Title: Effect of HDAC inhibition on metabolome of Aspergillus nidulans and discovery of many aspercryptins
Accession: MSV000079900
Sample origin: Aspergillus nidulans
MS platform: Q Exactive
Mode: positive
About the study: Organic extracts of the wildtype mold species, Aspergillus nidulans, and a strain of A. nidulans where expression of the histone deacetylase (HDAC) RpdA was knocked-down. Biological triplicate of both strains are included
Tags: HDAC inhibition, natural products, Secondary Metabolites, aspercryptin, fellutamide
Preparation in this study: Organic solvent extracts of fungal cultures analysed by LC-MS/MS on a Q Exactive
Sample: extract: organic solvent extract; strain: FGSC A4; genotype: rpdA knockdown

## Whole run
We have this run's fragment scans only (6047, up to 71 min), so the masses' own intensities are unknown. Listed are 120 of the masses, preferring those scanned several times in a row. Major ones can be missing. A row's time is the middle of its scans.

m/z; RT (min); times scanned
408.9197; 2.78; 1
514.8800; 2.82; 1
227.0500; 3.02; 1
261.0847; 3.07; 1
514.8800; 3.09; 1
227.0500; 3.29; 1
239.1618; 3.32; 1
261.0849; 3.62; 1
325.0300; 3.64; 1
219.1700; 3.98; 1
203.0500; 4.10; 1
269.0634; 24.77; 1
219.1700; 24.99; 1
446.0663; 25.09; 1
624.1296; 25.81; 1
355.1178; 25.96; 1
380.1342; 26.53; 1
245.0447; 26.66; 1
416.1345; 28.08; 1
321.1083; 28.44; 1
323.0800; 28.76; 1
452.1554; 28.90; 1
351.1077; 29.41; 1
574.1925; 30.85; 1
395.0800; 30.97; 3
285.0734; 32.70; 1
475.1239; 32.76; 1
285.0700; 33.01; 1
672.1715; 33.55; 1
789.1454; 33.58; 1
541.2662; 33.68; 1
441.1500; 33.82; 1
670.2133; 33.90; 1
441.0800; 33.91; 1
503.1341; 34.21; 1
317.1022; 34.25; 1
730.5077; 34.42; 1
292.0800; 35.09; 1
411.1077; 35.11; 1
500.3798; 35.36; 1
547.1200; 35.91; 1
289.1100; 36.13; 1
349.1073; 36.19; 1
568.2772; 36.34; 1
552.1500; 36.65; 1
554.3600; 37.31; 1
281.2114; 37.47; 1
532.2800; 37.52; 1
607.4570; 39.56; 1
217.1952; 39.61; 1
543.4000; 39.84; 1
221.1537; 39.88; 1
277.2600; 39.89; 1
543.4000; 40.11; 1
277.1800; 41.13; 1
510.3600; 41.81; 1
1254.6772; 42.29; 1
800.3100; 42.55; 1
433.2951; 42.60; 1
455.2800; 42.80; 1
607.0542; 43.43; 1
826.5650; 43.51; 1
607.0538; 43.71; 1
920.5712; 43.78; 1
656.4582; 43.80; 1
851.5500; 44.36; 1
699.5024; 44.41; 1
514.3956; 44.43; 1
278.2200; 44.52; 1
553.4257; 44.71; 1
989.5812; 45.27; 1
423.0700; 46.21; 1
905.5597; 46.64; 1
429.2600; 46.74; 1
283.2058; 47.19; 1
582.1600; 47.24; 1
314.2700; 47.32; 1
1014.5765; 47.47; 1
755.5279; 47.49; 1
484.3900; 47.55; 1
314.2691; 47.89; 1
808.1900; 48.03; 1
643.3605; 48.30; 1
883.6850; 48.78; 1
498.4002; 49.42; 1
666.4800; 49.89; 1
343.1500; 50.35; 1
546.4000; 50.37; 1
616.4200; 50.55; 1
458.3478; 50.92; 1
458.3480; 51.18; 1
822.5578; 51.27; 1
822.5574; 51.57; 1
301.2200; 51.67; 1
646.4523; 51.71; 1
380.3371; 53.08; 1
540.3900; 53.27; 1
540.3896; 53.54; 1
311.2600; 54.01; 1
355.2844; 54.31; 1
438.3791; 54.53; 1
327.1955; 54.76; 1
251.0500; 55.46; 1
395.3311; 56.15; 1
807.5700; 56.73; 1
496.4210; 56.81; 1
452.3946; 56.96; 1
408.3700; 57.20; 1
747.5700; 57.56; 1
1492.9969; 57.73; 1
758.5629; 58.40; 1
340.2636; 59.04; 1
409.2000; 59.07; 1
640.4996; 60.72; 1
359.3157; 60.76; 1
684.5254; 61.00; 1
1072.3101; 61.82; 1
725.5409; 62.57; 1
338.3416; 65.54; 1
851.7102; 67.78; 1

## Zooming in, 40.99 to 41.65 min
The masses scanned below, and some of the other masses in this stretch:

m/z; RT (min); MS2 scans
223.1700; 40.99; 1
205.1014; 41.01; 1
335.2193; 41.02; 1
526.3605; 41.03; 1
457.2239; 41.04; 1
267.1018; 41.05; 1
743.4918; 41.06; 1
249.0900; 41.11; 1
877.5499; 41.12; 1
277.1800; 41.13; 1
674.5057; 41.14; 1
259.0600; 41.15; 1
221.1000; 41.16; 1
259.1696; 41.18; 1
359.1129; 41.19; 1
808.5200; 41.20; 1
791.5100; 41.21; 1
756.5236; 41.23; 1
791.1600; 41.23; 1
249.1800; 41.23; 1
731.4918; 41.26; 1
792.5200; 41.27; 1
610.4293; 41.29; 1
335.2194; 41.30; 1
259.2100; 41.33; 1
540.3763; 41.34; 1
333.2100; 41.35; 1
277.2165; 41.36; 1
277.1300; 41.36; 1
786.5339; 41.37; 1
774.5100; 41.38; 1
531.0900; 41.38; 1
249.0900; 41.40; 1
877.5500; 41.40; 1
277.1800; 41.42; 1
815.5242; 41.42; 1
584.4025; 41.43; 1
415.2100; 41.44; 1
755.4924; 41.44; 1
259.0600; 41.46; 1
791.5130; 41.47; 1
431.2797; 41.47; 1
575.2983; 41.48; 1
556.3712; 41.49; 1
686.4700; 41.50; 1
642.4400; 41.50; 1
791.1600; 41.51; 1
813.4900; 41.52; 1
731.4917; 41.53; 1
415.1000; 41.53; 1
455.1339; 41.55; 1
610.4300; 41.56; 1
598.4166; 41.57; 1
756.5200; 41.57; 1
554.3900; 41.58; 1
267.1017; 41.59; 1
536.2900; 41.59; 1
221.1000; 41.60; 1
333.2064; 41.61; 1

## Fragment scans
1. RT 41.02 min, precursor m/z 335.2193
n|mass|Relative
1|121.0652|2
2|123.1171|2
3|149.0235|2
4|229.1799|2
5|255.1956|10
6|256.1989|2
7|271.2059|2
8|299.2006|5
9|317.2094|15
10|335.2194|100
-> Tentative composition C18H32NaO4+.
Annotated peaks:
  121.0652 C8H9O+
  123.1171 C9H15+
  229.1799 C13H25O3+
  255.1956 C15H27O3+ (C3H5NaO lost)
  317.2094 C18H30NaO3+ (H2O lost)
  335.2194 C18H32NaO4+ precursor

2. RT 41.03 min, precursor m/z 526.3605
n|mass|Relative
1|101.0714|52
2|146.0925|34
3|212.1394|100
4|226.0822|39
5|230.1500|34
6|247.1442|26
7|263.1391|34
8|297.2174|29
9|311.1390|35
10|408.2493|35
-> Ion C26H48N5O6+, likely [M+H]+ of C26H47N5O6; structure open.
Structure candidates for C26H47N5O6 [M+H]+, most likely first:
  CCCCCCCCCCCC(=O)NC(CC(N)=O)C(=O)NC(CCC(N)=O)C(=O)NC(C=O)C(C)C (in silico), p=0.13
  something else, p=0.87
Annotated peaks:
  101.0714 C4H9N2O+
  146.0925 C5H12N3O2+
  212.1394 C10H18N3O2+
  226.0822 C9H12N3O4+
  230.1500 C10H20N3O3+
  247.1442 C14H19N2O2+
  263.1391 C14H19N2O3+
  297.2174 C16H29N2O3+
  408.2493 C21H34N3O5+

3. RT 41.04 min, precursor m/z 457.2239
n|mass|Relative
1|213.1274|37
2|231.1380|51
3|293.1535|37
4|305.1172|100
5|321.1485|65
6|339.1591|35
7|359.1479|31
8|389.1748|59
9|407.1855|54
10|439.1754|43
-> Reads as calcium adduct ion (CaC17H39NO10+).

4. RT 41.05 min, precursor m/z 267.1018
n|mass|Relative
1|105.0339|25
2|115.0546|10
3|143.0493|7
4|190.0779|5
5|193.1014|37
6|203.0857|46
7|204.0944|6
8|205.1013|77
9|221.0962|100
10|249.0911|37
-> Composition C17H15O3+; not identified further. Class: Dihydrofurans.
Annotated peaks:
  105.0339 C7H5O+
  115.0546 C9H7+
  143.0493 C10H7O+
  193.1014 C15H13+ (C2H2O3 lost)
  203.0857 C16H11+ (CH2O2 + H2O lost)
  205.1013 C16H13+ (CH2O3 lost)
  221.0962 C16H13O+ (CH2O2 lost)
  249.0911 C17H13O2+ (H2O lost)

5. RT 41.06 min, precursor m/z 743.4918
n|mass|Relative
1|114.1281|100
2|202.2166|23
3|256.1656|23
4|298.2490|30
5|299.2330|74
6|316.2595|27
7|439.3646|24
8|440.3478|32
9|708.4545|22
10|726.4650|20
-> Fragments with one fitting formula: 114.1281 C7H16N+.

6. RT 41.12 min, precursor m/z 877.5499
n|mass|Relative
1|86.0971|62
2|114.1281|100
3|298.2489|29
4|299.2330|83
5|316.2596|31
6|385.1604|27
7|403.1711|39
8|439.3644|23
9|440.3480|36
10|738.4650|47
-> Fragments with one fitting formula: 114.1281 C7H16N+, 86.0971 C5H12N+.

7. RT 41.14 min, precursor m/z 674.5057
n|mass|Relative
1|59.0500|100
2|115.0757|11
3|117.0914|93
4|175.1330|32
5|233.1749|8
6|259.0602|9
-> C33H68O12, seen as [M+NH4]+; assigned to PPG (11), CC(O)COC(C)COC(C)COC(C)COC(C)COC(C)COC(C)COC(C)COC(C)COC(C)COC(C)CO. Class: Organooxygen compounds.
Structure candidates for C33H68O12 [M+NH4]+, most likely first:
  PPG (11), CC(O)COC(C)COC(C)COC(C)COC(C)COC(C)COC(C)COC(C)COC(C)COC(C)COC(C)CO, p=0.93
  something else, p=0.07
Annotated peaks:
  59.0500 C3H7O+
  115.0757 C6H11O2+
  117.0914 C6H13O2+
  175.1330 C9H19O3+
  233.1749 C12H25O4+

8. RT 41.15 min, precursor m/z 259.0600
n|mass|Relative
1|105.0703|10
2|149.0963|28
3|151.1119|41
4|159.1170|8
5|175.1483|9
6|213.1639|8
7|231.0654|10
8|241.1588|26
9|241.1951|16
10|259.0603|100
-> Losses from the precursor: CO to 231.0654. Fragments with one fitting formula: 105.0703 C8H9+.

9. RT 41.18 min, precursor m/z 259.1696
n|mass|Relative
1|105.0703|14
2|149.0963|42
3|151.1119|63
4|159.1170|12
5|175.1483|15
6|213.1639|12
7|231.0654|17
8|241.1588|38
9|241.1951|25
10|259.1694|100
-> Composition C17H23O2+; not identified further.
Annotated peaks:
  105.0703 C8H9+
  149.0963 C10H13O+
  151.1119 C10H15O+
  159.1170 C12H15+
  175.1483 C13H19+ (C4H4O2 lost)
  213.1639 C16H21+ (CH2O2 lost)
  241.1588 C17H21O+ (H2O lost)
  259.1694 C17H23O2+ precursor

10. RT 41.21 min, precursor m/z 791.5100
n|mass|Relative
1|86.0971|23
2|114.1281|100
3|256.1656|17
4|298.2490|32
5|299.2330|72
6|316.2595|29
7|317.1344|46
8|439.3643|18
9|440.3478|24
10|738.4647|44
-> Fragments with one fitting formula: 114.1281 C7H16N+, 86.0971 C5H12N+.

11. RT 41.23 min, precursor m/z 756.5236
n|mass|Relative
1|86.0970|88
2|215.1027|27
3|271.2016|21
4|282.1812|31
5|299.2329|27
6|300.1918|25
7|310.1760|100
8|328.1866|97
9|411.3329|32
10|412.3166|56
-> Fragments with one fitting formula: 86.0970 C5H12N+.

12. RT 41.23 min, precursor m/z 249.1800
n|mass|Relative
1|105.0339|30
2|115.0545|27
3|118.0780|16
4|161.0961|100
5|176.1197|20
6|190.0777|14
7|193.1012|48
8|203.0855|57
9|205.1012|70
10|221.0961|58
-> No annotation.

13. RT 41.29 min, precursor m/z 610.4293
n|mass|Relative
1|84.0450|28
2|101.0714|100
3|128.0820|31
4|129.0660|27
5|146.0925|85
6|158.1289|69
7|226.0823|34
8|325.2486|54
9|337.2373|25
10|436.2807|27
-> Fragments with one fitting formula: 158.1289 C7H16N3O+, 146.0925 C5H12N3O2+, 129.0660 C5H9N2O2+, 128.0820 C5H10N3O+, 101.0714 C4H9N2O+, 84.0450 C4H6NO+.

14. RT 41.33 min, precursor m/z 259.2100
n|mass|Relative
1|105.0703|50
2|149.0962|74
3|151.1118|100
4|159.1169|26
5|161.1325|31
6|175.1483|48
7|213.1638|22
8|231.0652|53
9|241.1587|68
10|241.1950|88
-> Unassigned.

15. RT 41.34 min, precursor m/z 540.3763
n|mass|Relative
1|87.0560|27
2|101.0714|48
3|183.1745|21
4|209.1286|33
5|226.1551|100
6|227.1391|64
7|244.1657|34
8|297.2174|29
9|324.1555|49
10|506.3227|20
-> Tentatively CCCCCCCCCCCC(=O)NC(CC(N)=O)C(=O)NC(CCC(N)=O)C(=O)NC(C=O)CC(C)C or a related isomer (C27H49N5O6, [M+H]+). Class: Carboxylic acids and derivatives.
Annotated peaks:
  87.0560 C3H7N2O+
  101.0714 C4H9N2O+
  183.1745 C12H23O+
  209.1286 C11H17N2O2+
  226.1551 C11H20N3O2+
  227.1391 C11H19N2O3+
  244.1657 C11H22N3O3+
  297.2174 C16H29N2O3+
  324.1555 C15H22N3O5+

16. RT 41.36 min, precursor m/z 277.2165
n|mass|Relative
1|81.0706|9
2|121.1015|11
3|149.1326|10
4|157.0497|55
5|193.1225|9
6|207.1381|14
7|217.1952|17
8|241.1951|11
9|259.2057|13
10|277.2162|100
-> Composition C18H29O2+; not identified further.
Annotated peaks:
  81.0706 C6H9+
  121.1015 C9H13+
  149.1326 C11H17+
  193.1225 C12H17O2+ (C6H12 lost)
  207.1381 C13H19O2+ (C5H10 lost)
  217.1952 C16H25+ (C2H4O2 lost)
  241.1951 C18H25+ (2 H2O lost)
  259.2057 C18H27O+ (H2O lost)
  277.2162 C18H29O2+ precursor

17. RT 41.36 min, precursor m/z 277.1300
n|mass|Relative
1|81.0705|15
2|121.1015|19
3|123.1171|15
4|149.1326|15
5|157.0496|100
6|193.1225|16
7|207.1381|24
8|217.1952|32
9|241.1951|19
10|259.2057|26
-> Fragments with one fitting formula: 123.1171 C9H15+, 121.1015 C9H13+, 81.0705 C6H9+.

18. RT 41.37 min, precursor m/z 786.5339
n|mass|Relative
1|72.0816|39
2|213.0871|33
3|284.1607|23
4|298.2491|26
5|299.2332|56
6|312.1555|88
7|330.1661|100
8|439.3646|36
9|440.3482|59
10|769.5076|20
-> Losses from the precursor: NH3 to 769.5076. Fragments with one fitting formula: 72.0816 C4H10N+.

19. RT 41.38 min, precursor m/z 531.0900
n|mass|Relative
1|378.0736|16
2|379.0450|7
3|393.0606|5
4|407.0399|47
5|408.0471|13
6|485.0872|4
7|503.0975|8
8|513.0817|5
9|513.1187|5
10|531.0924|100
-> Tentative formulas, best first: C26H20NaO11+ 0.77; C22H24ClO13+ 0.17. The first would be C26H20O11 as [M+Na]+. Assuming C26H20NaO11+: fragments: 513.0817 C26H18NaO10+, 503.0975 C25H20NaO10+, 485.0872 C25H18NaO9+. Losses from the precursor: CO to 503.0975.

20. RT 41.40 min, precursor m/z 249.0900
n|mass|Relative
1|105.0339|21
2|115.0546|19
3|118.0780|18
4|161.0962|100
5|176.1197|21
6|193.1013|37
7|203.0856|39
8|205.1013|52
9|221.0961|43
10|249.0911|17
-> Composition C17H13O2+; not identified further.
Annotated peaks:
  105.0339 C7H5O+
  115.0546 C9H7+
  193.1013 C15H13+ (C2O2 lost)
  203.0856 C16H11+ (CH2O2 lost)
  205.1013 C16H13+ (CO2 lost)
  221.0961 C16H13O+ (CO lost)
  249.0911 C17H13O2+ precursor

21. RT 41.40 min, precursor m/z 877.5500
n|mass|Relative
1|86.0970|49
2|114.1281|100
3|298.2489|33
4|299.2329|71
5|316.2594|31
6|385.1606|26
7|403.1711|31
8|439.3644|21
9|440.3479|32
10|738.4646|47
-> Fragments with one fitting formula: 114.1281 C7H16N+, 86.0970 C5H12N+.

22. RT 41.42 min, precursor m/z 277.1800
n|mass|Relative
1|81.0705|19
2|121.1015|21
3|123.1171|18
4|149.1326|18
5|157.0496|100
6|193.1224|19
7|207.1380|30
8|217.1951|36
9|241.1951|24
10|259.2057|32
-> Composition C17H25O3+; not identified further.
Annotated peaks:
  81.0705 C6H9+
  121.1015 C9H13+
  123.1171 C9H15+
  149.1326 C11H17+
  193.1224 C12H17O2+ (C5H8O lost)
  207.1380 C13H19O2+ (C4H6O lost)

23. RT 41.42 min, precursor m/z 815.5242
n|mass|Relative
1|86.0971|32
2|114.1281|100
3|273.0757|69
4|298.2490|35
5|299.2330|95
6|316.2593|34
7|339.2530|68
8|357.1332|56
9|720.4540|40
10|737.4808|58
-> Losses from the precursor: C6H6 to 737.4808. Fragments with one fitting formula: 114.1281 C7H16N+, 86.0971 C5H12N+.

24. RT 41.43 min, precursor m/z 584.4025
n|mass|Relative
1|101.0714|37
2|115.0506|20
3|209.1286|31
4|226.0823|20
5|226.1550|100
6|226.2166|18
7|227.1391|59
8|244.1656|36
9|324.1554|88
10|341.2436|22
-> Tentatively CCCCCCCCCCCC(O)CC(=O)NC(CC(N)=O)C(=O)NC(CCC(N)=O)C(=O)NC(C=O)CC(C)C or a related isomer (C29H53N5O7, [M+H]+). Class: Carboxylic acids and derivatives.
Structure candidates for C29H53N5O7 [M+H]+, most likely first:
  CCCCCCCCCCCC(O)CC(=O)NC(CC(N)=O)C(=O)NC(CCC(N)=O)C(=O)NC(C=O)CC(C)C, p=0.32
  something else, p=0.68
Annotated peaks:
  101.0714 C4H9N2O+
  115.0506 C4H7N2O2+
  209.1286 C11H17N2O2+
  226.0823 C9H12N3O4+
  226.1550 C11H20N3O2+
  226.2166 C14H28NO+
  227.1391 C11H19N2O3+
  244.1656 C11H22N3O3+
  324.1554 C15H22N3O5+

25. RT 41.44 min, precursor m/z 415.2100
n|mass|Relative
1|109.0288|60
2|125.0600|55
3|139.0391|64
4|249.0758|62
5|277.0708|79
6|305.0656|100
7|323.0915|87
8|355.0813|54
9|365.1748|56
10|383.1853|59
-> Reads as metal adduct ion.

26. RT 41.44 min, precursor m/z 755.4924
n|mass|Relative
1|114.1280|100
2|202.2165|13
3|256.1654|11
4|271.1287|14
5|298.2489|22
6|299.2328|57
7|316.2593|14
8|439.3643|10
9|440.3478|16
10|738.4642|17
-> Fragments with one fitting formula: 114.1280 C7H16N+.

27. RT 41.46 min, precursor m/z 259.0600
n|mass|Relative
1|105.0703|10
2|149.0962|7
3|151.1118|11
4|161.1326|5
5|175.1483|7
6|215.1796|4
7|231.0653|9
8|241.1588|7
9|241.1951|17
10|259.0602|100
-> Composition C14H11O5+; not identified further. May be an in-source fragment.

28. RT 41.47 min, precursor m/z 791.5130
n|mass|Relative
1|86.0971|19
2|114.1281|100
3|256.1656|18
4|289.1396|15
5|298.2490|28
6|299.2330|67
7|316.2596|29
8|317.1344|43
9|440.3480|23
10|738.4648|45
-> Fragments with one fitting formula: 114.1281 C7H16N+, 86.0971 C5H12N+.

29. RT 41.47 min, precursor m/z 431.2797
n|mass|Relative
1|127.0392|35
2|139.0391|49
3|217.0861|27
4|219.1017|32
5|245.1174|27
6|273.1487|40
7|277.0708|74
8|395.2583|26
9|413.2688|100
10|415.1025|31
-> Composition C26H39O5+; not identified further.
Annotated peaks:
  127.0392 C6H7O3+
  139.0391 C7H7O3+
  217.0861 C13H13O3+
  219.1017 C13H15O3+
  245.1174 C15H17O3+
  273.1487 C17H21O3+
  395.2583 C26H35O3+ (2 H2O lost)
  413.2688 C26H37O4+ (H2O lost)

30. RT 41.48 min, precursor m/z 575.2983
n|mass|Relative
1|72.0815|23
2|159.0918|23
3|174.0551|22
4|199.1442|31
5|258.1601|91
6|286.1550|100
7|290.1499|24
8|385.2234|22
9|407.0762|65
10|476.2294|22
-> Ion C31H39N6O5+, likely [M+H]+ of C31H38N6O5; structure open.
Annotated peaks:
  72.0815 C4H10N+
  159.0918 C10H11N2+
  174.0551 C10H8NO2+
  199.1442 C10H19N2O2+
  258.1601 C15H20N3O+
  385.2234 C21H29N4O3+
  476.2294 C26H30N5O4+ (C5H9NO lost)

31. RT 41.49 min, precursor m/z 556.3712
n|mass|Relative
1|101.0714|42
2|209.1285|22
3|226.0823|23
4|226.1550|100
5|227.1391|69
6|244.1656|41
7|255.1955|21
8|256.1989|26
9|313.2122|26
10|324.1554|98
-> Ion C27H50N5O7+, likely [M+H]+ of C27H49N5O7; structure open. Class: Carboxylic acids and derivatives.
Structure candidates for C27H49N5O7 [M+H]+, most likely first:
  CCCCCCCCCC(O)CC(=O)NC(CC(N)=O)C(=O)NC(CCC(N)=O)C(=O)NC(C=O)CC(C)C, p=0.46
  CC(C)CC(C=O)NC(=O)C(CCC(N)=O)NC(=O)C(CC(N)=O)NC(=O)CCCCCCCCCCCO, p=0.07
  CCCCCCCCCCC(O)C(=O)NC(CC(N)=O)C(=O)NC(CCC(N)=O)C(=O)NC(C=O)CC(C)C, p=0.05
  something else, p=0.42
Annotated peaks:
  101.0714 C4H9N2O+
  209.1285 C11H17N2O2+
  226.0823 C9H12N3O4+
  226.1550 C11H20N3O2+
  227.1391 C11H19N2O3+
  244.1656 C11H22N3O3+
  255.1955 C15H27O3+
  324.1554 C15H22N3O5+

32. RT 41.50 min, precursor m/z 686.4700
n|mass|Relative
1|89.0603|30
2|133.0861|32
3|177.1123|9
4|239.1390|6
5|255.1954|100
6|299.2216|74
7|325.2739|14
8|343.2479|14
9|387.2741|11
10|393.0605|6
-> Ion C33H68NO13+, likely [M+NH4]+ of C33H64O13; structure open.
Annotated peaks:
  89.0603 C4H9O2+
  133.0861 C6H13O3+
  177.1123 C8H17O4+
  255.1954 C15H27O3+
  325.2739 C20H37O3+
  343.2479 C19H35O5+

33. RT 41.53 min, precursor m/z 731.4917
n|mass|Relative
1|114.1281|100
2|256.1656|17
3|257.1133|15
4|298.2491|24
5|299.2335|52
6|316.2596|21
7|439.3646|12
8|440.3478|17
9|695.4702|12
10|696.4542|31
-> Fragments with one fitting formula: 114.1281 C7H16N+.

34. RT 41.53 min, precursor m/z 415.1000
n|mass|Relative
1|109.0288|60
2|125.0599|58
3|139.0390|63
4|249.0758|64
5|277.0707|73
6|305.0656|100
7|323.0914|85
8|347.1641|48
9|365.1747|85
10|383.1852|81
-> Fragments with one fitting formula: 139.0390 C7H7O3+, 125.0599 C7H9O2+, 109.0288 C6H5O2+.

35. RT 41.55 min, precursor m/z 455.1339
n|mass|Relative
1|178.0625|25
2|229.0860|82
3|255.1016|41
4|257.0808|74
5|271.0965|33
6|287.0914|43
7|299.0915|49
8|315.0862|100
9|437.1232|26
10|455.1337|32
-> Ion C24H23O9+, likely [M+H]+ of C24H22O9; structure open.
Annotated peaks:
  178.0625 C10H10O3+•
  229.0860 C14H13O3+
  255.1016 C16H15O3+
  257.0808 C15H13O4+
  271.0965 C16H15O4+
  287.0914 C16H15O5+
  299.0915 C17H15O5+
  315.0862 C17H15O6+
  437.1232 C24H21O8+ (H2O lost)
  455.1337 C24H23O9+ precursor

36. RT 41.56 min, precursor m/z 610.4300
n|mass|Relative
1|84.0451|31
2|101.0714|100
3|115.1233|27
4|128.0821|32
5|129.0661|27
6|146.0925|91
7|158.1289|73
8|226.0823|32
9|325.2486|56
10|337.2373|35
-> Fragments with one fitting formula: 158.1289 C7H16N3O+, 146.0925 C5H12N3O2+, 129.0661 C5H9N2O2+, 128.0821 C5H10N3O+, 115.1233 C6H15N2+, 101.0714 C4H9N2O+, 84.0451 C4H6NO+.

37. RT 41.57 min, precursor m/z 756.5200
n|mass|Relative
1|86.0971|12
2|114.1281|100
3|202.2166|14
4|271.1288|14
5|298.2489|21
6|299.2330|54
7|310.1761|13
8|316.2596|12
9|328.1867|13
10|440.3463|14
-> Fragments with one fitting formula: 114.1281 C7H16N+, 86.0971 C5H12N+.

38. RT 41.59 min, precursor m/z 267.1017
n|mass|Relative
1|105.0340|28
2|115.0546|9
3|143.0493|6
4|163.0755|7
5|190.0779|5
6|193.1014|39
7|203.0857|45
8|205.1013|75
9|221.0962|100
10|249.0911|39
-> Composition C17H15O3+; not identified further. Class: Dihydrofurans.
Annotated peaks:
  105.0340 C7H5O+
  115.0546 C9H7+
  143.0493 C10H7O+
  163.0755 C10H11O2+
  193.1014 C15H13+ (C2H2O3 lost)
  203.0857 C16H11+ (CH2O2 + H2O lost)
  205.1013 C16H13+ (CH2O3 lost)
  221.0962 C16H13O+ (CH2O2 lost)
  249.0911 C17H13O2+ (H2O lost)

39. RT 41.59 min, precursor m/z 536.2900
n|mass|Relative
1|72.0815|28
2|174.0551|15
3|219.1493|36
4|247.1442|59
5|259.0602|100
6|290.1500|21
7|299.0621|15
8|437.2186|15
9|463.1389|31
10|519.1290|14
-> Ion C29H38N5O5+, likely [M+H]+ of C29H37N5O5; structure open.
Structure candidates for C29H37N5O5 [M+H]+, most likely first:
  CC(C)C1NC(=O)C(Cc2ccccc2)NC(=O)C(CC(=O)c2ccccc2N)NC(=O)C(C(C)C)NC1=O (in silico), p=0.10
  something else, p=0.90
Annotated peaks:
  72.0815 C4H10N+
  174.0551 C10H8NO2+
  219.1493 C13H19N2O+
  247.1442 C14H19N2O2+
  259.0602 C14H11O5+
  290.1500 C15H20N3O3+
  437.2186 C24H29N4O4+ (C5H9NO lost)

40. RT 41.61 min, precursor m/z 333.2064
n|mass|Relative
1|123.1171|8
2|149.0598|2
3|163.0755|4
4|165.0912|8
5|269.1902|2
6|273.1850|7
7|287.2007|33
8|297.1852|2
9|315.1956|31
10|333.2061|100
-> Composition C20H29O4+; not identified further.
Annotated peaks:
  123.1171 C9H15+
  149.0598 C9H9O2+
  163.0755 C10H11O2+
  165.0912 C10H13O2+
  269.1902 C19H25O+ (CH2O2 + H2O lost)
  273.1850 C18H25O2+ (C2H4O2 lost)
  287.2007 C19H27O2+ (CH2O2 lost)
  297.1852 C20H25O2+ (2 H2O lost)
  315.1956 C20H27O3+ (H2O lost)
  333.2061 C20H29O4+ precursor

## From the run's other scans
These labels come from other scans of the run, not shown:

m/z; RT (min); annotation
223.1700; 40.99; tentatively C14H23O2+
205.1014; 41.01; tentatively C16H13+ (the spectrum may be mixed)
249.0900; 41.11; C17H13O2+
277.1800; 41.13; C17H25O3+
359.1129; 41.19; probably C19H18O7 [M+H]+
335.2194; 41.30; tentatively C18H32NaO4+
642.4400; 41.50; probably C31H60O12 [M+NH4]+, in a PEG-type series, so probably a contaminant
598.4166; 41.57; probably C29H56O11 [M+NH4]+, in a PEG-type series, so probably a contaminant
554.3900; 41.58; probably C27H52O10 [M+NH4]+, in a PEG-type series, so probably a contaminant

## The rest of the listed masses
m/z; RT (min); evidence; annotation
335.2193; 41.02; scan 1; tentatively C18H32NaO4+
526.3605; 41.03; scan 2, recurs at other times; probably C26H47N5O6 [M+H]+ (perhaps background, or a peak's tail)
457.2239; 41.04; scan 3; probably a calcium adduct ion
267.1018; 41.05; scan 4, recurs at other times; C17H15O3+ (perhaps background, or a peak's tail)
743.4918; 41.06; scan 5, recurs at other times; unassigned (perhaps background, or a peak's tail)
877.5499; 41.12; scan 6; unassigned
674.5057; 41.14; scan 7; PPG (11), C33H68O12 [M+NH4]+, usually a lab contaminant
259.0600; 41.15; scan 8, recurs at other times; unassigned (perhaps background, or a peak's tail)
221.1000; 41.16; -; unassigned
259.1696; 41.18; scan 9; C17H23O2+
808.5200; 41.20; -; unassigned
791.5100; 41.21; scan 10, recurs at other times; unassigned (perhaps background, or a peak's tail)
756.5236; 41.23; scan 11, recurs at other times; unassigned (perhaps background, or a peak's tail)
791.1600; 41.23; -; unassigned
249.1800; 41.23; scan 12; unassigned
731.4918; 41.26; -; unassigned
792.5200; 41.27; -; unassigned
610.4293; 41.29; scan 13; unassigned
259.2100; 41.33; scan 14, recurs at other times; unassigned (perhaps background, or a peak's tail)
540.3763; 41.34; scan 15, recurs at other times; tentatively CCCCCCCCCCCC(=O)NC(CC(N)=O)C(=O)NC(CCC(N)=O)C(=O)NC(C=O)CC(C)C or an isomer, C27H49N5O6 [M+H]+ (perhaps background, or a peak's tail)
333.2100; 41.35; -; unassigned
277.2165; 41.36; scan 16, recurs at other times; C18H29O2+ (perhaps background, or a peak's tail)
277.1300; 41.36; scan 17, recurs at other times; unassigned (perhaps background, or a peak's tail)
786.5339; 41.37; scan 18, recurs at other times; unassigned (perhaps background, or a peak's tail)
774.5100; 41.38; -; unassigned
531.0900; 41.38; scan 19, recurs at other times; unassigned (perhaps background, or a peak's tail)
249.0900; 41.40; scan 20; C17H13O2+
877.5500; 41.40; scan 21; unassigned
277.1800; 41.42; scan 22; C17H25O3+
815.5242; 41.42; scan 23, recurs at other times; unassigned (perhaps background, or a peak's tail)
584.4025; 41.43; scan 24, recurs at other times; tentatively CCCCCCCCCCCC(O)CC(=O)NC(CC(N)=O)C(=O)NC(CCC(N)=O)C(=O)NC(C=O)CC(C)C or an isomer, C29H53N5O7 [M+H]+ (perhaps background, or a peak's tail)
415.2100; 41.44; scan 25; probably a metal adduct ion
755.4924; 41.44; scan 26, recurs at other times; unassigned (perhaps background, or a peak's tail)
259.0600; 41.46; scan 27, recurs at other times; probably C14H11O5+ (perhaps background, or a peak's tail)
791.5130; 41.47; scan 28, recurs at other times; unassigned (perhaps background, or a peak's tail)
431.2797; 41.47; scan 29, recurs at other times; C26H39O5+ (perhaps background, or a peak's tail)
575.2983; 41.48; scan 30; probably C31H38N6O5 [M+H]+
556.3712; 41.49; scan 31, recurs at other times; probably C27H49N5O7 [M+H]+ (perhaps background, or a peak's tail)
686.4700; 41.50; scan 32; probably C33H64O13 [M+NH4]+, in a PEG-type series, so probably a contaminant
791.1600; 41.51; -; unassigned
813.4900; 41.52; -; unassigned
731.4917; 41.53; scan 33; unassigned
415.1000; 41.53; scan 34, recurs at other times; unassigned (perhaps background, or a peak's tail)
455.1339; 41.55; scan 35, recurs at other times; probably C24H22O9 [M+H]+ (perhaps background, or a peak's tail)
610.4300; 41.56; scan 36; unassigned
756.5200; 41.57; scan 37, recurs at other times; unassigned (perhaps background, or a peak's tail)
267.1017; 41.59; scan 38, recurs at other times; C17H15O3+ (perhaps background, or a peak's tail)
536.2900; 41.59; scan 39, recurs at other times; probably C29H37N5O5 [M+H]+ (perhaps background, or a peak's tail)
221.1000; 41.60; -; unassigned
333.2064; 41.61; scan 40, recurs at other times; C20H29O4+ (perhaps background, or a peak's tail)